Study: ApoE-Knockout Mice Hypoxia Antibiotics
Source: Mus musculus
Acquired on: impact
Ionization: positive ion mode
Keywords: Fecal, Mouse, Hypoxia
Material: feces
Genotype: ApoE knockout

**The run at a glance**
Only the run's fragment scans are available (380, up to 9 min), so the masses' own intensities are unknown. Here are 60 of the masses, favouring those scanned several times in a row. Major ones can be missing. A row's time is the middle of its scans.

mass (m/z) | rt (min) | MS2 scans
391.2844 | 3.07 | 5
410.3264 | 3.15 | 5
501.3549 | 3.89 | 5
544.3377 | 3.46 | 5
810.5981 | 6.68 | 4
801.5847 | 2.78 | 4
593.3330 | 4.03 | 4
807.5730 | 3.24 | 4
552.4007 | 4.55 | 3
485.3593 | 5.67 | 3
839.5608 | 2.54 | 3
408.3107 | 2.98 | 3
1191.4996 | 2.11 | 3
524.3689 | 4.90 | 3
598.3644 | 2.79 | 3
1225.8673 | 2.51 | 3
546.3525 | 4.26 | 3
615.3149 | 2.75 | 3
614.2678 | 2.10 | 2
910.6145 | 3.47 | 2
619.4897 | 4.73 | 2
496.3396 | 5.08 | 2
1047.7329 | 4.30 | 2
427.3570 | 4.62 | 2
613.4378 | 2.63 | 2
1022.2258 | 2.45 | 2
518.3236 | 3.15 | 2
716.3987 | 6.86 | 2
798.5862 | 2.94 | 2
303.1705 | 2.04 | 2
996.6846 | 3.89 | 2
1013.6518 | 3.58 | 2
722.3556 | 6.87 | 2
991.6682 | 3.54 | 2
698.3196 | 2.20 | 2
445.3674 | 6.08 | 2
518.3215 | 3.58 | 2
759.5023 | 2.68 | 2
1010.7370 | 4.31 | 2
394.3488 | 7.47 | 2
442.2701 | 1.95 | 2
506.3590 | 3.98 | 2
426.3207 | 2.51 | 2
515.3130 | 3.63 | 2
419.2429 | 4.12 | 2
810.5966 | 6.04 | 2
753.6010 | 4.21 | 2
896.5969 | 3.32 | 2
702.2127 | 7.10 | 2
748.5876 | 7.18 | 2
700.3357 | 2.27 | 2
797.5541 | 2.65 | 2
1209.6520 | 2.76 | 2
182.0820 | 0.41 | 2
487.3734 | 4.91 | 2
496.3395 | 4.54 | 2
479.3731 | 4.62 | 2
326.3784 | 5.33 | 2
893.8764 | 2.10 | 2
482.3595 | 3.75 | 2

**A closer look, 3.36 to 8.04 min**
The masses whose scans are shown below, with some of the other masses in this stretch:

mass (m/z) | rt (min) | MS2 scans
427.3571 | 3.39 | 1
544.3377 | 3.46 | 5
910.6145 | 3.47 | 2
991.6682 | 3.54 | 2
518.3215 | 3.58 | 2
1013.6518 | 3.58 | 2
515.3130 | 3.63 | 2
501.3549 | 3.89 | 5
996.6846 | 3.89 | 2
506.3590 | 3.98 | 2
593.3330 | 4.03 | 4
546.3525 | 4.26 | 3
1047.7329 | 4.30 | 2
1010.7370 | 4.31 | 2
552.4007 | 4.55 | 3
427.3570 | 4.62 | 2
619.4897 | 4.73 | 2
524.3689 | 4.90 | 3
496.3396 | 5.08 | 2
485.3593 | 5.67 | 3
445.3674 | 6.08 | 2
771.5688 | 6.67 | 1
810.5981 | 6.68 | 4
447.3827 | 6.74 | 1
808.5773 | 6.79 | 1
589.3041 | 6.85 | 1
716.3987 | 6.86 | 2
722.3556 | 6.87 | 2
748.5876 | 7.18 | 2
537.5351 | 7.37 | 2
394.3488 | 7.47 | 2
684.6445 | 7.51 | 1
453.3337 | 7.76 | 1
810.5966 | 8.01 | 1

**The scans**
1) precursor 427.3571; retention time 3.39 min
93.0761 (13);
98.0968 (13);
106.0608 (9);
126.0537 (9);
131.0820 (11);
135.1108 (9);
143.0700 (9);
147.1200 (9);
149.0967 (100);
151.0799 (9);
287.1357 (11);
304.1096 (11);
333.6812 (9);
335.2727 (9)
Best ion formula, uncertain: C29H47O2+.
Annotated peaks:
  149.0967 C10H13O+
Possible structures (probability):
  Cholesta-3,5-dien-3-ol acetate, CC(=O)OC1=CC2=CCC3C(CCC4(C)C(C(C)CCCC(C)C)CCC34)C2(C)CC1 as [M+H]+ 15%
  CC(CCCC(C)(C)O)C1CCC2C(=CC=C3CC(O)C(CCCO)C(O)C3)CCCC21C as [M+H-2H2O]+ 5%
  CC(CCCC(C)(C)O)C1CCC2C(=CC=C3CC(O)C4=CCCC4C3)CCCC21C as [M+H]+ 3%
  other 77%

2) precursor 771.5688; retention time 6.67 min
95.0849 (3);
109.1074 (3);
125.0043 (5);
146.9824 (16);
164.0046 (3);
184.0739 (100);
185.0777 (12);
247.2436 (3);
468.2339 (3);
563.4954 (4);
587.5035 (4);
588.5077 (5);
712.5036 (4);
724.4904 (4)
Best ion formula, uncertain: C43H81NO8P+.

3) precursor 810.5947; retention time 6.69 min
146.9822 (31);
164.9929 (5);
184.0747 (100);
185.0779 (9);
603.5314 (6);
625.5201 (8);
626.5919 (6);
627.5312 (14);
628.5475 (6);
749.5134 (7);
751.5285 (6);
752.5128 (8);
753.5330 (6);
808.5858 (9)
Ion C46H85NO8P+, likely [M+H]+ of C46H84NO8P; structure open. Class: Glycerophospholipids. This scan alone may not settle the call.
Annotated peaks:
  184.0747 C5H15NO4P+
  751.5285 C43H76O8P+

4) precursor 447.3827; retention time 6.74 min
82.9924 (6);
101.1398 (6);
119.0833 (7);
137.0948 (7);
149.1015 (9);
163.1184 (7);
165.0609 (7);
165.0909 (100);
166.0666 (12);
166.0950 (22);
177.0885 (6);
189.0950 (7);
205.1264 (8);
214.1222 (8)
Ion C29H51O3+, likely [M+H]+ of C29H50O3; structure open.
Annotated peaks:
  165.0909 C10H13O2+
Possible structures for C29H50O3 [M+H]+ (probability):
  Cc1c(C)c2c(c(C)c1O)CCC(C)(CCCC(C)CC(O)CC(C)CCCC(C)C)O2 15%
  13-hydroxy-alpha-tocopherol, Cc1c(C)c2c(c(C)c1O)CCC(C)(CCCC(C)CCCC(C)CCCC(C)CO)O2 10%
  Cc1c(C)c2c(c(C)c1O)CCC(C)(CCCC(C)CCCC(C)CCCC(C)(C)O)O2 6%
  Cc1c(C)c2c(c(C)c1O)CCC(C)(CCCC(C)CCCC(C)CCC(O)C(C)C)O2 5%
  other 64%

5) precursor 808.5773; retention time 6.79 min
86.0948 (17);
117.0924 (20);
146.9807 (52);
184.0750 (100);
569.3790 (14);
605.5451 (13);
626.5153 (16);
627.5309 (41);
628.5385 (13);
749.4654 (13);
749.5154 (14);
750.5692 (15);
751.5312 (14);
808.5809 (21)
Best ion formula, uncertain: C44H84NNaO8P+. Class: Glycerophospholipids. This scan alone may not settle the call.
Annotated peaks:
  184.0750 C12H10NO+
  628.5385 C35H76NNaO4P+

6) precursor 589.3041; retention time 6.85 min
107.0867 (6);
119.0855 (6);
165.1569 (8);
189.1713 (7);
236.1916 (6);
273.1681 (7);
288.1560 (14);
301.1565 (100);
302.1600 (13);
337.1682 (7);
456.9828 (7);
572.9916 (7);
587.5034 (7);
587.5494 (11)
Best ion formula, uncertain: C33H41N4O6+. Class: Tetrapyrroles and derivatives. This scan alone may not settle the call.
Annotated peaks:
  119.0855 C9H11+
  189.1713 C8H21N4O+
  288.1560 C12H22N3O5+
  301.1565 C17H21N2O3+
Possible structures for C33H40N4O6 [M+H]+ (probability):
  CCC1=C(C)C(=Cc2[nH]c(Cc3[nH]c(C=C4NC(=O)C(C)=C4CC)c(C)c3CCC(=O)O)c(CCC(=O)O)c2C)NC1=O 18%
  CCC1=C(C)C(Cc2[nH]c(Cc3[nH]c(CC4=NC(=O)C(C)=C4CC)c(C)c3CCC(=O)O)c(CCC(=O)O)c2C)=NC1=O 4%
  CCc1c(CC2=NC(=O)C(CCC(=O)O)=C2C)[nH]c(Cc2[nH]c(CC3=NC(=O)C(CCC(=O)O)=C3C)c(C)c2CC)c1C 3%
  other 75%

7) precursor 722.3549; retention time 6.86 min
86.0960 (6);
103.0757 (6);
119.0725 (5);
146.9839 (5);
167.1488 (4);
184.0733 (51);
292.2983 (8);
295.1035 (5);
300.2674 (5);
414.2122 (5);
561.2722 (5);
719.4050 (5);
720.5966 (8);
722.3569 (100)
Small ions: 103.0757 C5H11O2+, 86.0960 C5H12N+. No formula scored well. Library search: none.

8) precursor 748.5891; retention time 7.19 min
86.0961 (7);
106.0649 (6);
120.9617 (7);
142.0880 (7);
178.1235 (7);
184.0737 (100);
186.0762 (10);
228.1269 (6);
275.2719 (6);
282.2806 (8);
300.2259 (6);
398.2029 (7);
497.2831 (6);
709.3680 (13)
A weak lead: PC 33:0, C41H82NO8P, [M+H]+. This scan alone may not settle the call.
Annotated peaks:
  86.0961 C5H12N+
  106.0649 C7H8N+
  178.1235 C11H16NO+
  184.0737 C5H15NO4P+
  282.2806 C18H36NO+

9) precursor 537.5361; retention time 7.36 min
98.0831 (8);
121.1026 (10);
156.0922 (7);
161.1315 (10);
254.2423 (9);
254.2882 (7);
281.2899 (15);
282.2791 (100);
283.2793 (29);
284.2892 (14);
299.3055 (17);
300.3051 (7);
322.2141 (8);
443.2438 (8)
Ion C34H69N2O2+, likely [M+H]+ of C34H68N2O2; structure open. This scan alone may not settle the call.
Annotated peaks:
  282.2791 C18H36NO+
  299.3055 C18H39N2O+
Possible structures for C34H68N2O2 [M+H]+ (probability):
  N-[2-(hexadecanoylamino)ethyl]hexadecanamide, CCCCCCCCCCCCCCCC(=O)NCCNC(=O)CCCCCCCCCCCCCCC 41%
  other 59%

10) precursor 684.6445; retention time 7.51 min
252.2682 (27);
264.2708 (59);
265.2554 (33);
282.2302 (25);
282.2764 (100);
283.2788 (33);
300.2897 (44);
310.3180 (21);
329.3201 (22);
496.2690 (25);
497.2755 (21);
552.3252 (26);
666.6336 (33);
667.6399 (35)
Precursor loses H2O to 666.6336. No formula scored well. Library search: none.

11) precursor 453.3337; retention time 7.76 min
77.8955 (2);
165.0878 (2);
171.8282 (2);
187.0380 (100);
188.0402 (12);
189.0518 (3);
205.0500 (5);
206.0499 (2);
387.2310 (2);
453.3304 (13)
Best ion formula, uncertain: C28H46NaO3+.
Annotated peaks:
  187.0380 C9H8NaO3+
  453.3304 C28H46NaO3+ precursor
Possible structures for C28H46O3 [M+Na]+ (probability):
  Cc1c(O)cc2c(c1C=O)OC(C)(CCCC(C)CCCC(C)CCCC(C)C)CC2 11%
  Cc1cc(O)c(C=O)c2c1OC(C)(CCCC(C)CCCC(C)CCCC(C)C)CC2 10%
  CC(=O)c1c(O)ccc2c1OC(C)(CCCC(C)CCCC(C)CCCC(C)C)CC2 6%
  CC(=O)c1cc2c(cc1O)OC(C)(CCCC(C)CCCC(C)CCCC(C)C)CC2 4%
  other 69%

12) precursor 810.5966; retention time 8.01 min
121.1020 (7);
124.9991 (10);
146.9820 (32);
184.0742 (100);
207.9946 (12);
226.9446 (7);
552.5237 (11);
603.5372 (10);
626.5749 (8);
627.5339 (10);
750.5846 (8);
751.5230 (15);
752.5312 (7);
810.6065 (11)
Probably PC 38:4, C46H84NO8P, as [M+H]+.
Annotated peaks:
  121.1020 C9H13+
  184.0742 C5H15NO4P+
  603.5372 C39H71O4+
  626.5749 C38H76NO5+
  627.5339 C41H71O4+
  750.5846 C44H81NO6P+
  810.6065 C46H85NO8P+ precursor

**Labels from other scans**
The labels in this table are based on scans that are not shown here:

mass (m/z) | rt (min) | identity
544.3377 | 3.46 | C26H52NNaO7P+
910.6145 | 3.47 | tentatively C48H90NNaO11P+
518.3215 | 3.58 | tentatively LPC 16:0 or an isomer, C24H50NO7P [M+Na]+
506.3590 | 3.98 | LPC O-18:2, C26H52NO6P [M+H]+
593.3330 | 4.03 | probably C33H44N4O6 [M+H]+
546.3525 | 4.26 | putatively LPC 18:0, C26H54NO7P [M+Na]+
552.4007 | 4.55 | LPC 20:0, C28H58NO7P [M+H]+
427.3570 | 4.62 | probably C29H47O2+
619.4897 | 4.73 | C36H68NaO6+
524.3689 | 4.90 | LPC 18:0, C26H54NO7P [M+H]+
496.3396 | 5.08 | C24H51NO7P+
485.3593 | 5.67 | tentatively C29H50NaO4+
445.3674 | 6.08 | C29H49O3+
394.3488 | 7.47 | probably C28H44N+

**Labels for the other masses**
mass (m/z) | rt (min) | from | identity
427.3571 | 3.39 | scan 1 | tentatively C29H47O2+
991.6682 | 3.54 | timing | probably [2M+H]+ of the molecule that gives 518.3215 (tentatively LPC 16:0 or an isomer)
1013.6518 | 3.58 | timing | probably [2M+Na]+ of the molecule that gives 518.3215 (tentatively LPC 16:0 or an isomer)
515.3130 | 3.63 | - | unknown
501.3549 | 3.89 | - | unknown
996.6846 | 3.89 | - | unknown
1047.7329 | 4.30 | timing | probably [2M+H]+ of the molecule that gives 546.3525 (putatively LPC 18:0)
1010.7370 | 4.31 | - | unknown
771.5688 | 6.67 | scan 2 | perhaps an isotope peak of C43H81NO8P+
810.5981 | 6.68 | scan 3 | probably C46H84NO8P [M+H]+
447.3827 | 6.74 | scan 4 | probably C29H50O3 [M+H]+
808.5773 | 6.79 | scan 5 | tentatively C44H84NNaO8P+
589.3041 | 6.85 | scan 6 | tentatively C33H41N4O6+
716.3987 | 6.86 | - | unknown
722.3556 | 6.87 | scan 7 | unknown
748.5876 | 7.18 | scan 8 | tentatively PC 33:0, C41H82NO8P [M+H]+
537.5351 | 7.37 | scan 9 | probably C34H68N2O2 [M+H]+
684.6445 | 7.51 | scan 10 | unknown
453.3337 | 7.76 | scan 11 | tentatively C28H46NaO3+
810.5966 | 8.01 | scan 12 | likely PC 38:4, C46H84NO8P [M+H]+

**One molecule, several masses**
- At 3.58 min, 3 masses probably come from one molecule, tentatively LPC 16:0 or an isomer (C24H50NO7P): 518.3215 [M+Na]+, 991.6682 [2M+H]+ and 1013.6518 [2M+Na]+.
- At 4.26 min, 2 masses probably come from one molecule, putatively LPC 18:0 (C26H54NO7P): 546.3525 [M+Na]+ and 1047.7329 [2M+H]+.